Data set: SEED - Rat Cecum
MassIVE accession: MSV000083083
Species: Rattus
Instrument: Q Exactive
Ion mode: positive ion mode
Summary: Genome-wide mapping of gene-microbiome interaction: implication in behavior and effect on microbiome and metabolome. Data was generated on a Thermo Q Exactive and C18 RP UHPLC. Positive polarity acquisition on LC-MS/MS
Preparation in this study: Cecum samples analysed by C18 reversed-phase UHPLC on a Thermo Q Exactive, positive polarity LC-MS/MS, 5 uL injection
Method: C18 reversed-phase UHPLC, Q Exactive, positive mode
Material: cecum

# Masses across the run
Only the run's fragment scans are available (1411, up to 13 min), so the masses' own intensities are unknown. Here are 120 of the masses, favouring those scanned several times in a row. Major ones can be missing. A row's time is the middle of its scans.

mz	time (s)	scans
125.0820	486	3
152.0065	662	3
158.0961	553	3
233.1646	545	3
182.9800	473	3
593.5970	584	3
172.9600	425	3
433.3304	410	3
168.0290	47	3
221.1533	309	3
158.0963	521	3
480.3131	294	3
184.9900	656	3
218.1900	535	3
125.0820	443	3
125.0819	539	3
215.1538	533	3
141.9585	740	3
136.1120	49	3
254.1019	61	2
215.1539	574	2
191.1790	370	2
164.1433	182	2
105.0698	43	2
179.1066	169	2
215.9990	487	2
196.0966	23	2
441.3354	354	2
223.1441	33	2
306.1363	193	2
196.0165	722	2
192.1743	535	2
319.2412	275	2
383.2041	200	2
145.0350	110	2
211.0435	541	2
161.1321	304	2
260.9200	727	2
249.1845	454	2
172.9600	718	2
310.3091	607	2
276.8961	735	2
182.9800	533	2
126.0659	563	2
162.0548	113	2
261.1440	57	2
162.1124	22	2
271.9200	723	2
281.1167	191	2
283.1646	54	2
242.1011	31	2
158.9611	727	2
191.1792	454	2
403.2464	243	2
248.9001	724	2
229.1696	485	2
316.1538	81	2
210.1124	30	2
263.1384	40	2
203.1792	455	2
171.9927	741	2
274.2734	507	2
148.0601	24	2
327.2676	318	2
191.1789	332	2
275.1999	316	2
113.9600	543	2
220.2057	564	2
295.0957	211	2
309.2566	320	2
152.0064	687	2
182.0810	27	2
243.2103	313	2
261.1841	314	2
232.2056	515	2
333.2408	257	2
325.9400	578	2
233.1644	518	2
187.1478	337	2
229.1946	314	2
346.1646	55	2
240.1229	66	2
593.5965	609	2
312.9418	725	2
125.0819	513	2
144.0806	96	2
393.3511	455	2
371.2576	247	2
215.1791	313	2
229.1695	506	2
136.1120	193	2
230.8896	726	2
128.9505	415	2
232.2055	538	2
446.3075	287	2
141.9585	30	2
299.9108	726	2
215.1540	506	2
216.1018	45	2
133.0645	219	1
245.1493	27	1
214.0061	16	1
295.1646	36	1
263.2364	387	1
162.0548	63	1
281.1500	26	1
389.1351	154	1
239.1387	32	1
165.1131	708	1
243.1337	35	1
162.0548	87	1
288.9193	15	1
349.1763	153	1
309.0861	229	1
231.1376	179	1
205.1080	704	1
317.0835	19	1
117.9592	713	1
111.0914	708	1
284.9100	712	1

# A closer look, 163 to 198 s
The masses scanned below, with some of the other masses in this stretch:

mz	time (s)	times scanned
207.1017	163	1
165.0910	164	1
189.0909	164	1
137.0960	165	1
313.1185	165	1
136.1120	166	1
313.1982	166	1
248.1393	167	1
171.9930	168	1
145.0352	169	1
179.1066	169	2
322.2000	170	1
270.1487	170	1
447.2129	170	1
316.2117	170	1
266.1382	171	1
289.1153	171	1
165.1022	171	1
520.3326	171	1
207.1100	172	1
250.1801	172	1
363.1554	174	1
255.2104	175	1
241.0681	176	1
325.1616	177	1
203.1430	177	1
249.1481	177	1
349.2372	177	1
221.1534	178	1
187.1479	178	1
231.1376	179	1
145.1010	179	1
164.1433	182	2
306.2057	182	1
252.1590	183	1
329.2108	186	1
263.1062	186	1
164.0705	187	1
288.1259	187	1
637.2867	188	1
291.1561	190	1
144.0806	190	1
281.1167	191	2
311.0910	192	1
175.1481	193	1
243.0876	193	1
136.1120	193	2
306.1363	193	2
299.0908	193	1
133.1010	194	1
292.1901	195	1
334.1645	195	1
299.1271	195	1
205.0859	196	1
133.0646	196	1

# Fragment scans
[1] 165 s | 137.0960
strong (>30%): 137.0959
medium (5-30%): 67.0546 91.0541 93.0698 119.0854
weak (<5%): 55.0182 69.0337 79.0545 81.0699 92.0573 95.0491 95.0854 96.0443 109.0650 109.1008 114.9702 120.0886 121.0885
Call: Ion formula C9H13O+; adduct and structure open. Estimated probability 1.00.
Peaks: 137.0959 = C9H13O+ precursor | 119.0854 = C9H11+ (loss of H2O) | 109.1008 = C8H13+ (loss of CO) | 109.0650 = C7H9O+ (loss of C2H4) | 95.0854 = C7H11+ (loss of C2H2O) | 95.0491 = C6H7O+ (loss of C3H6) | 93.0698 = C7H9+ (loss of C2H4O) | 91.0541 = C7H7+ (loss of C2H6O) | 81.0699 = C6H9+ (loss of C3H4O) | 79.0545 = C6H7+ (loss of C3H6O) | 67.0546 = C5H7+ (loss of C4H6O)

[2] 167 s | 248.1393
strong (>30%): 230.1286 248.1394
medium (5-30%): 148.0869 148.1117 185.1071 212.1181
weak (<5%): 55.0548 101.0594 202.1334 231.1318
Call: Ion C13H18N3O2+, likely [M+H]+ of C13H17N3O2; structure open. Estimated probability 0.73.
Structure candidates for C13H17N3O2 [M+H]+, most likely first: OC12ONC(c3ccccn3)C1N1CCC2CC1 (6%) | 5-[(3-cyano-4,6-dimethyl-2-pyridinyl)amino]pentanoic acid, Cc1cc(C)c(C#N)c(NCCCCC(=O)O)n1 (4%) | something else (90%)
Peaks: 248.1394 = C13H18N3O2+ precursor | 230.1286 = C13H16N3O+ (loss of H2O) | 212.1181 = C13H14N3+ (loss of 2 H2O) | 185.1071 = C12H13N2+ (loss of CH5NO2) | 148.1117 = C10H14N+ (loss of C3H4N2O2) | 148.0869 = C8H10N3+ (loss of C5H8O2) | 101.0594 = C5H9O2+ (loss of C8H9N3)

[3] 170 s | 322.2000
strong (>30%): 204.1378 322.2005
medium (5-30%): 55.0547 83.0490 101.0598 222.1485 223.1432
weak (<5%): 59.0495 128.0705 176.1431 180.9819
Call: Ion formula C18H28NO4+; adduct and structure open. Estimated probability 1.00.
Peaks: 322.2005 = C18H28NO4+ precursor | 222.1485 = C13H20NO2+ (loss of C5H8O2) | 204.1378 = C13H18NO+ (loss of C5H10O3) | 176.1431 = C12H18N+ (loss of C6H10O4) | 128.0705 = C6H10NO2+ (loss of C12H18O2) | 101.0598 = C5H9O2+ | 83.0490 = C5H7O+ | 59.0495 = C3H7O+ | 55.0547 = C4H7+

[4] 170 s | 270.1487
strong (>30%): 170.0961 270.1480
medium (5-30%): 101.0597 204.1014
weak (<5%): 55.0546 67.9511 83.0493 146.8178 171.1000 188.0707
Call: Ion C17H20NO2+, likely [M]+ of C17H20NO2; structure open. Estimated probability 0.78.
Structure candidates for C17H20NO2 [M]+, most likely first: O=C(O)CCCC[n+]1ccc(Cc2ccccc2)cc1 (in silico) (9%) | O=C(O)CCCC[n+]1cccc(Cc2ccccc2)c1 (in silico) (8%) | something else (83%)
Peaks: 270.1480 = C17H20NO2+ precursor | 204.1014 = C12H14NO2+ (loss of C5H6) | 188.0707 = C11H10NO2+ (loss of C6H10) | 170.0961 = C12H12N+ (loss of C5H8O2) | 101.0597 = C5H9O2+ (loss of C12H11N) | 83.0493 = C5H7O+ (loss of C12H13NO) | 55.0546 = C4H7+

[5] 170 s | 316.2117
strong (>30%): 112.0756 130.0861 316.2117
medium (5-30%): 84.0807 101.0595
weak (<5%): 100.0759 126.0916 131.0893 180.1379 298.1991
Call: Ion C16H30NO5+, likely [M+H]+ of C16H29NO5; structure open. Estimated probability 0.73.
Peaks: 316.2117 = C16H30NO5+ precursor | 130.0861 = C6H12NO2+ (loss of C10H18O3) | 112.0756 = C6H10NO+ | 101.0595 = C5H9O2+ | 84.0807 = C5H10N+

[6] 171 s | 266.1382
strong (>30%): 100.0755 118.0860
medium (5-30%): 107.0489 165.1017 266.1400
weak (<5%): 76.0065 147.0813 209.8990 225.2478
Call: Ion formula C14H20NO4+; adduct and structure open. Estimated probability 1.00.
Peaks: 266.1400 = C14H20NO4+ precursor | 118.0860 = C5H12NO2+ (loss of C9H8O2) | 107.0489 = C7H7O+ (loss of C7H13NO3) | 100.0755 = C5H10NO+ (loss of C9H10O3)

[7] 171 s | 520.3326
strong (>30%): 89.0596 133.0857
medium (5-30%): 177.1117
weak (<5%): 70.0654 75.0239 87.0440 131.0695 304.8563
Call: [M+NH4]+, C22H46O12, OCCOCCOCCOCCOCCOCCOCCOCCOCCOCCOCCO, undecaethylene glycol [level 2].
Peaks: 177.1117 = C8H17O4+ (piece *CCOCCOCCOCCO) | 133.0857 = C6H13O3+ (piece *CCOCCOCCO) | 131.0695 = C6H11O3+ | 89.0596 = C4H9O2+ (piece *CCOCCO) | 87.0440 = C4H7O2+

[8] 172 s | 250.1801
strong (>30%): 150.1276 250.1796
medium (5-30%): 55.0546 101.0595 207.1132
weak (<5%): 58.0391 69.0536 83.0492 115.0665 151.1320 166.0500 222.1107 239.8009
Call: Ion formula C15H24NO2+; adduct and structure open. Estimated probability 1.00.
Peaks: 250.1796 = C15H24NO2+ precursor | 150.1276 = C10H16N+ (loss of C5H8O2) | 101.0595 = C5H9O2+ (loss of C10H15N) | 83.0492 = C5H7O+ (loss of C10H17NO) | 55.0546 = C4H7+ (loss of C11H17NO2)

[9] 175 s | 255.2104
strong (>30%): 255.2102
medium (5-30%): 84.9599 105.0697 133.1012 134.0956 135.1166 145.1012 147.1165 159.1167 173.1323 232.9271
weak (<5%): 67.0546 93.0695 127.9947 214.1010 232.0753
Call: Ion formula C19H27+; adduct and structure open. Estimated probability 1.00.
Structure candidates for C19H30O2 [M+H-2H2O]+, most likely first: CC12C=CCC1C1C(O)CC3CC(O)CCC3(C)C1CC2 (7%) | CC12C=CC3C(CCC4CC(O)CCC43C)C1CCC2O (5%) | Cetadiol, CC12CCC3C(CC=C4CC(O)CCC43C)C1CC(O)C2 (3%) | something else (85%)
Peaks: 255.2102 = C19H27+ precursor | 173.1323 = C13H17+ (loss of C6H10) | 159.1167 = C12H15+ (loss of C7H12) | 147.1165 = C11H15+ (loss of C8H12) | 145.1012 = C11H13+ (loss of C8H14) | 135.1166 = C10H15+ (loss of C9H12) | 133.1012 = C10H13+ (loss of C9H14) | 105.0697 = C8H9+ (loss of C11H18) | 93.0695 = C7H9+ (loss of C12H18) | 67.0546 = C5H7+ (loss of C14H20)

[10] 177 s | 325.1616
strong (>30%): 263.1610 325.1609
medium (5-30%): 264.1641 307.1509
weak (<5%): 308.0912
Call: Ion C15H26NaO6+, likely [M+Na]+ of C15H26O6; structure open. Estimated probability 0.99.
Peaks: 325.1609 = C15H26NaO6+ precursor | 307.1509 = C15H24NaO5+ (loss of H2O) | 263.1610 = C14H24NaO3+ (loss of CH2O3)

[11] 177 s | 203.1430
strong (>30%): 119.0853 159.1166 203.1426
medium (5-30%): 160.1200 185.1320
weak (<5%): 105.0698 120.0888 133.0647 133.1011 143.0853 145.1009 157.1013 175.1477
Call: Ion formula C14H19O+; adduct and structure open. Possibly formed in the source. Estimated probability 0.99.
Peaks: 203.1426 = C14H19O+ precursor | 185.1320 = C14H17+ (loss of H2O) | 159.1166 = C12H15+ (loss of C2H4O) | 133.0647 = C9H9O+ (loss of C5H10) | 119.0853 = C9H11+ (loss of C5H8O)

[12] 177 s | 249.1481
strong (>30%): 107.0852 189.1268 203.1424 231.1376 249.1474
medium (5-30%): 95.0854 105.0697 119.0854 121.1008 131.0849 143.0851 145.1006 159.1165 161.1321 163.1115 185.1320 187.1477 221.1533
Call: Ion formula C15H21O3+; adduct and structure open. Estimated probability 1.00.
Peaks: 249.1474 = C15H21O3+ precursor | 231.1376 = C15H19O2+ (loss of H2O) | 221.1533 = C14H21O2+ (loss of CO) | 203.1424 = C14H19O+ (loss of CH2O2) | 189.1268 = C13H17O+ (loss of C2H4O2) | 187.1477 = C14H19+ (loss of CH2O3) | 185.1320 = C14H17+ (loss of CH2O2 + H2O) | 163.1115 = C11H15O+ (loss of C4H6O2) | 161.1321 = C12H17+ (loss of C3H4O3) | 159.1165 = C12H15+ (loss of C3H6O3) | 145.1006 = C11H13+ (loss of C4H8O3) | 143.0851 = C11H11+ (loss of C4H10O3) | 131.0849 = C10H11+ (loss of C5H10O3) | 121.1008 = C9H13+ (loss of C6H8O3) | 119.0854 = C9H11+ (loss of C6H10O3) | 107.0852 = C8H11+ (loss of C7H10O3) | 105.0697 = C8H9+ (loss of C7H12O3) | 95.0854 = C7H11+ (loss of C8H10O3)

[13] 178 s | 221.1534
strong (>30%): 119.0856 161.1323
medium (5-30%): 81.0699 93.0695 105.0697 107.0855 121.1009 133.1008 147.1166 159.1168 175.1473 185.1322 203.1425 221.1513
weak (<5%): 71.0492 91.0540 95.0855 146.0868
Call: Ion formula C14H21O2+; adduct and structure open. Estimated probability 1.00.
Peaks: 221.1513 = C14H21O2+ precursor | 203.1425 = C14H19O+ (loss of H2O) | 185.1322 = C14H17+ (loss of 2 H2O) | 175.1473 = C13H19+ (loss of CH2O2) | 161.1323 = C12H17+ (loss of C2H4O2) | 159.1168 = C12H15+ (loss of C2H6O2) | 147.1166 = C11H15+ (loss of C3H6O2) | 133.1008 = C10H13+ (loss of C4H8O2) | 121.1009 = C9H13+ (loss of C5H8O2) | 119.0856 = C9H11+ (loss of C5H10O2) | 107.0855 = C8H11+ (loss of C6H10O2) | 105.0697 = C8H9+ (loss of C6H12O2) | 95.0855 = C7H11+ (loss of C7H10O2) | 93.0695 = C7H9+ (loss of C7H12O2) | 81.0699 = C6H9+ (loss of C8H12O2)

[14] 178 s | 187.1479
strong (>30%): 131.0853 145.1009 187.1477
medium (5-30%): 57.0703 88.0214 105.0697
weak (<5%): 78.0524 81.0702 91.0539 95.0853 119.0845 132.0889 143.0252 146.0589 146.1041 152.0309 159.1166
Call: Ion formula C14H19+; adduct and structure open. Estimated probability 1.00.
Peaks: 187.1477 = C14H19+ precursor | 145.1009 = C11H13+ (loss of C3H6) | 131.0853 = C10H11+ (loss of C4H8) | 105.0697 = C8H9+ (loss of C6H10) | 57.0703 = C4H9+ (loss of C10H10)

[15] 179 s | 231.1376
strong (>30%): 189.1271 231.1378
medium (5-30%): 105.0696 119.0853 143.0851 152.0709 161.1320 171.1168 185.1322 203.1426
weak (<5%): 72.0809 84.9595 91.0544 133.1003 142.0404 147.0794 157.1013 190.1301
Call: Ion formula C15H19O2+; adduct and structure open. Estimated probability 1.00.
Peaks: 231.1378 = C15H19O2+ precursor | 203.1426 = C14H19O+ (loss of CO) | 189.1271 = C13H17O+ (loss of C2H2O) | 185.1322 = C14H17+ (loss of CH2O2) | 171.1168 = C13H15+ (loss of C2H4O2) | 161.1320 = C12H17+ (loss of C3H2O2) | 143.0851 = C11H11+ (loss of C4H8O2) | 119.0853 = C9H11+ (loss of C6H8O2) | 105.0696 = C8H9+ (loss of C7H10O2)

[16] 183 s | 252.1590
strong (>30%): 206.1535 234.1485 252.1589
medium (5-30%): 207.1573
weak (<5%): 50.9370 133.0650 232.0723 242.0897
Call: Ion C14H22NO3+, likely [M+H]+ of C14H21NO3; structure open. Estimated probability 0.93.
Structure candidates for C14H21NO3 [M+H]+, most likely first: CC(C)CC(NCCc1ccc(O)cc1)C(=O)O (10%) | 8-(5-hydroxy-6-methyl-2-pyridinyl)octanoic acid, Cc1nc(CCCCCCCC(=O)O)ccc1O (6%) | 2-[(2-hydroxy-2-phenylethyl)amino]-4-methylpentanoic acid, CC(C)CC(NCC(O)c1ccccc1)C(=O)O (5%) | something else (79%)
Peaks: 252.1589 = C14H22NO3+ precursor | 234.1485 = C14H20NO2+ (loss of H2O) | 206.1535 = C13H20NO+ (loss of CH2O2)

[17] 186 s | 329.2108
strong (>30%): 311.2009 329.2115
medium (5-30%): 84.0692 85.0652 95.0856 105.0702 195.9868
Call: Ion C21H29O3+, likely [M+H]+ of C21H28O3; structure open. Estimated probability 0.80.
Structure candidates, most likely first: 11-Ketoprogesterone, CC(=O)C1CCC2C3CCC4=CC(=O)CCC4(C)C3C(=O)CC12C as [M+H]+ (41%) | Tetrahydrocortisone, CC12CCC(O)CC1CCC1C2C(=O)CC2(C)C1CCC2(O)C(=O)CO as [M+H-2H2O]+ (11%) | CC12CC(=O)C3C(CCC4=CCCCC43C)C1CCC2=CC(=O)O as [M+H]+ (8%) | CC(=O)C1CCC2C3CCC4=CC(=O)CC(=O)C4(C)C3CCC12C as [M+H]+ (4%) | something else (36%)
Peaks: 329.2115 = C21H29O3+ precursor | 311.2009 = C21H27O2+ (loss of H2O) | 105.0702 = C8H9+ | 95.0856 = C7H11+ | 85.0652 = C5H9O+

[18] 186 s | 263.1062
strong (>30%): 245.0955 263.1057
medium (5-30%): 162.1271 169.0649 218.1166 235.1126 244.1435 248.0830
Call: Ion formula C18H15O2+; adduct and structure open. Estimated probability 1.00.
Structure candidates for C18H14O2 [M+H]+, most likely first: 2,7-Dihydroxy-1,6-dimethylpyrene, Cc1c(O)cc2ccc3c(C)c(O)cc4ccc1c2c43 (16%) | 10b,10c-dimethylpyrene-2,7-dione, CC12C3=CC(=O)C=C1C=CC1=CC(=O)C=C(C=C3)C12C (10%) | something else (74%)
Peaks: 263.1057 = C18H15O2+ precursor | 248.0830 = C17H12O2+• | 245.0955 = C18H13O+ (loss of H2O) | 169.0649 = C12H9O+ (loss of C6H6O)

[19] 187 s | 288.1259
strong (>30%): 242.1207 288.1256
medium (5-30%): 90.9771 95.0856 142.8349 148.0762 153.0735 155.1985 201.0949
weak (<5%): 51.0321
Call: Best ion formula, uncertain: C13H22NO4S+. Estimated probability 0.72.
Peaks: 288.1256 = C13H22NO4S+ precursor | 242.1207 = C12H20NO2S+ (loss of CH2O2) | 201.0949 = C10H17O2S+ (loss of C3H5NO2) | 153.0735 = C9H13S+ (loss of C4H9NO4) | 148.0762 = C9H10NO+ | 95.0856 = C7H11+ (loss of C6H11NO4S)

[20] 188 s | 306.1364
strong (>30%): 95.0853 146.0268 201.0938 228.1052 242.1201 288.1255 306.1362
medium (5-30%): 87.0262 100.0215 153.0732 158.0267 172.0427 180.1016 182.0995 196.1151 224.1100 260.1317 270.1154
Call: Ion C13H24NO5S+, likely [M+H]+ of C13H23NO5S; structure open. Estimated probability 0.99.
Peaks: 306.1362 = C13H24NO5S+ precursor | 288.1255 = C13H22NO4S+ (loss of H2O) | 270.1154 = C13H20NO3S+ (loss of 2 H2O) | 260.1317 = C12H22NO3S+ (loss of CH2O2) | 242.1201 = C12H20NO2S+ (loss of CH2O2 + H2O) | 228.1052 = C11H18NO2S+ (loss of C2H6O3) | 224.1100 = C12H18NOS+ | 201.0938 = C10H17O2S+ (loss of C3H7NO3) | 196.1151 = C11H18NS+ (loss of C2H6O5) | 182.0995 = C10H16NS+ (loss of C3H8O5) | 180.1016 = C10H14NO2+ | 172.0427 = C7H10NO2S+ (loss of C6H14O3) | 158.0267 = C6H8NO2S+ (loss of C7H16O3) | 153.0732 = C9H13S+ (loss of C4H11NO5) | 146.0268 = C5H8NO2S+ (loss of C8H16O3) | 100.0215 = C4H6NS+ | 95.0853 = C7H11+ | 87.0262 = C4H7S+

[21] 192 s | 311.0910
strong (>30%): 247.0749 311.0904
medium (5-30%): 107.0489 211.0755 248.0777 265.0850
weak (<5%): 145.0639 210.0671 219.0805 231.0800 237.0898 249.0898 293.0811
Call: Ion C18H15O5+, likely [M+H]+ of C18H14O5; structure open. Estimated probability 0.97.
Peaks: 311.0904 = C18H15O5+ precursor | 265.0850 = C17H13O3+ (loss of CH2O2) | 247.0749 = C17H11O2+ (loss of CH2O2 + H2O) | 237.0898 = C16H13O2+ (loss of C2H2O3) | 219.0805 = C16H11O+ (loss of C2H4O4) | 211.0755 = C14H11O2+ (loss of C4H4O3) | 107.0489 = C7H7O+

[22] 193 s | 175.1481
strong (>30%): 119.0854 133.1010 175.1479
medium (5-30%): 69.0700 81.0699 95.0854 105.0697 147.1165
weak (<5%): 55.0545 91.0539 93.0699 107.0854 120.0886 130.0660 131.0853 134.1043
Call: Ion formula C13H19+; adduct and structure open. Estimated probability 1.00.
Structure candidates for C13H20O [M+H-H2O]+, most likely first: 2,5,5-trimethyl-1,3,6,7-tetrahydronaphthalen-2-ol, CC1(O)CC=C2C(=CCCC2(C)C)C1 (12%) | CC1=CC2=CC(O)CC(C)(C)C2CC1 (in silico) (3%) | something else (85%)
Peaks: 175.1479 = C13H19+ precursor | 147.1165 = C11H15+ (loss of C2H4) | 133.1010 = C10H13+ (loss of C3H6) | 119.0854 = C9H11+ (loss of C4H8) | 107.0854 = C8H11+ (loss of C5H8) | 105.0697 = C8H9+ (loss of C5H10) | 95.0854 = C7H11+ (loss of C6H8) | 81.0699 = C6H9+ (loss of C7H10) | 69.0700 = C5H9+ (loss of C8H10)

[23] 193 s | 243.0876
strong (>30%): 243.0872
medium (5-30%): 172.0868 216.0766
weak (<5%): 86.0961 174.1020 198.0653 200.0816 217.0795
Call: C12H10N4O2, seen as [M+H]+; assigned to lumichrome, Cc1cc2nc3[nH]c(=O)[nH]c(=O)c3nc2cc1C. Estimated probability 0.95.
Structure candidates for C12H10N4O2 [M+H]+, most likely first: lumichrome, Cc1cc2nc3[nH]c(=O)[nH]c(=O)c3nc2cc1C (95%) | something else (5%)
Peaks: 243.0872 = C12H11N4O2+ precursor | 216.0766 = C11H10N3O2+ (loss of HCN) | 200.0816 = C11H10N3O+ (loss of HNCO) | 198.0653 = C11H8N3O+ (loss of CH3NO) | 172.0868 = C10H10N3+ (loss of C2HNO2)

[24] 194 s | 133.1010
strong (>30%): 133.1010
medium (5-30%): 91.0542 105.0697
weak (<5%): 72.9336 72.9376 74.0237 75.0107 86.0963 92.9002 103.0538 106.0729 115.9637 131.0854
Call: Ion formula C10H13+; adduct and structure open. Estimated probability 1.00.
Peaks: 133.1010 = C10H13+ precursor | 105.0697 = C8H9+ (loss of C2H4) | 103.0538 = C8H7+ (loss of C2H6) | 91.0542 = C7H7+ (loss of C3H6)

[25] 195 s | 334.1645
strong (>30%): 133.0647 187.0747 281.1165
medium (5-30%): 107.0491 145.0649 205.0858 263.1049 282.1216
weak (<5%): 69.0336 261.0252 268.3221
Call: Ion C18H24NO5+, likely [M+NH4]+ of C18H20O5; structure open. Estimated probability 0.97.
Peaks: 281.1165 = C18H17O3+ (loss of 2 H2O + NH3) | 205.0858 = C12H13O3+ (loss of C6H11NO2) | 187.0747 = C12H11O2+ (loss of C6H13NO3) | 145.0649 = C10H9O+ (loss of C8H15NO4) | 133.0647 = C9H9O+ | 107.0491 = C7H7O+

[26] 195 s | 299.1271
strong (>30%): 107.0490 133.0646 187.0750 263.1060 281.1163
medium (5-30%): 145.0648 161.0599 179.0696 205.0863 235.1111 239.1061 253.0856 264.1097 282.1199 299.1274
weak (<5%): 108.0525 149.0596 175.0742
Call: C18H18O4, seen as [M+H]+. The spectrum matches Enterolactone, O=C1OCC(Cc2cccc(O)c2)C1Cc1cccc(O)c1 (MSI level 2).
Peaks: 299.1274 = C18H19O4+ precursor | 281.1163 = C18H17O3+ (loss of H2O) | 263.1060 = C18H15O2+ (loss of 2 H2O) | 239.1061 = C16H15O2+ (loss of C2H4O2) | 235.1111 = C17H15O+ (loss of CH2O2 + H2O) | 205.0863 = C12H13O3+ (loss of C6H6O) | 187.0750 = C12H11O2+ (loss of C6H8O2) | 179.0696 = C10H11O3+ (loss of C8H8O) | 161.0599 = C10H9O2+ (loss of C8H10O2) | 149.0596 = C9H9O2+ (loss of C9H10O2) | 145.0648 = C10H9O+ (loss of C8H10O3) | 133.0646 = C9H9O+ (loss of C9H10O3) | 107.0490 = C7H7O+ (piece *Cc1cccc(O)c1)

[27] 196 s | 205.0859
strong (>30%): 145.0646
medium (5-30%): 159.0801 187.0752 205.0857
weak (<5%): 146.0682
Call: Ion formula C12H13O3+; adduct and structure open. Estimated probability 1.00.
Peaks: 205.0857 = C12H13O3+ precursor | 187.0752 = C12H11O2+ (loss of H2O) | 159.0801 = C11H11O+ (loss of CH2O2) | 145.0646 = C10H9O+ (loss of C2H4O2)

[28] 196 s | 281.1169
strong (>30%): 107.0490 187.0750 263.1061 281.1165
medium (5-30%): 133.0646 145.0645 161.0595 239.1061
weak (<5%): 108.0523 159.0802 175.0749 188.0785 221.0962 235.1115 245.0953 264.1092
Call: Appears at about the same time as scan 26, and together they fit one molecule, C18H18O4, as [M+H]+ there and [M+H-H2O]+ here. That would make the ion C18H17O3+.
Peaks: 281.1165 = C18H17O3+ precursor | 263.1061 = C18H15O2+ (loss of H2O) | 239.1061 = C16H15O2+ (loss of C2H2O) | 235.1115 = C17H15O+ (loss of CH2O2) | 187.0750 = C12H11O2+ (loss of C6H6O) | 161.0595 = C10H9O2+ (loss of C8H8O) | 159.0802 = C11H11O+ (loss of C7H6O2) | 145.0645 = C10H9O+ (loss of C8H8O2) | 133.0646 = C9H9O+ (loss of C9H8O2) | 107.0490 = C7H7O+ (loss of C11H10O2)

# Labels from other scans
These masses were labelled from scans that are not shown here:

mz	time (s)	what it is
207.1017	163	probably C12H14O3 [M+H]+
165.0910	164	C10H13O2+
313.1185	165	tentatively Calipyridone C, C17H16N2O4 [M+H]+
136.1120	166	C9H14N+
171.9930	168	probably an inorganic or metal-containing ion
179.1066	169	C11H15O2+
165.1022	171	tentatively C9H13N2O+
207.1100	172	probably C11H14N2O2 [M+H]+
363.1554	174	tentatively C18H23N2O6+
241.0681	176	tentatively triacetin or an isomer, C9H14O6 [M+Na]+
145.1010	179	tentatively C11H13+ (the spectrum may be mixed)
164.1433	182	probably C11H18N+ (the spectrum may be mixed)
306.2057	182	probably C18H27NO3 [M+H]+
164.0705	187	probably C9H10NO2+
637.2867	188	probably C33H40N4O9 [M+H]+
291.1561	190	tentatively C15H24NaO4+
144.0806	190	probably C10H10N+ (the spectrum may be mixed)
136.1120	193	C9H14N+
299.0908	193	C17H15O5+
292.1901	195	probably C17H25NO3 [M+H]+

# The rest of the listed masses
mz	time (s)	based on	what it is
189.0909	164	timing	probably [M+H-H2O]+ of the molecule that gives 207.1017 (C12H14O3)
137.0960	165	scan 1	C9H13O+
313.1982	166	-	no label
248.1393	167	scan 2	probably C13H17N3O2 [M+H]+
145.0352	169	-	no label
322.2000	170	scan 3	C18H28NO4+
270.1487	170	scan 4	probably C17H20NO2 [M]+
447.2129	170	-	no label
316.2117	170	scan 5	probably C16H29NO5 [M+H]+
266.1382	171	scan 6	C14H20NO4+
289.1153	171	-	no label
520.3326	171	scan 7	putatively undecaethylene glycol, C22H46O12 [M+NH4]+, usually a lab contaminant
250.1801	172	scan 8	C15H24NO2+
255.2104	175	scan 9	C19H27+
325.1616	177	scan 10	probably C15H26O6 [M+Na]+
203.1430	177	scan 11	C14H19O+
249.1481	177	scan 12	C15H21O3+
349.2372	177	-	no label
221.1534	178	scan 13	C14H21O2+
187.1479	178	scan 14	C14H19+
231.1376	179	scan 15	C15H19O2+
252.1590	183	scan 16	probably C14H21NO3 [M+H]+
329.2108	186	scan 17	probably C21H28O3 [M+H]+
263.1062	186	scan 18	C18H15O2+
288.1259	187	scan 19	tentatively C13H22NO4S+
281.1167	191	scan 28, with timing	probably [M+H-H2O]+ of the molecule that gives 299.1271 (putatively Enterolactone)
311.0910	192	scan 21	probably C18H14O5 [M+H]+
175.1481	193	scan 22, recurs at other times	C13H19+ (perhaps background, or a peak's tail)
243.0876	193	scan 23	lumichrome, C12H10N4O2 [M+H]+
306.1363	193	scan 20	probably C13H23NO5S [M+H]+
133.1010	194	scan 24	C10H13+
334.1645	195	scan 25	probably C18H20O5 [M+NH4]+
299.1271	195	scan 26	putatively Enterolactone, C18H18O4 [M+H]+
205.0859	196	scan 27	C12H13O3+
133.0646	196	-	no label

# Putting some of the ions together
- At 163 s, 2 masses probably come from one molecule, C12H14O3: 207.1017 [M+H]+ and 189.0909 [M+H-H2O]+.
- At 195 s, 2 masses probably come from one molecule, putatively Enterolactone (C18H18O4): 299.1271 [M+H]+ and 281.1167 [M+H-H2O]+.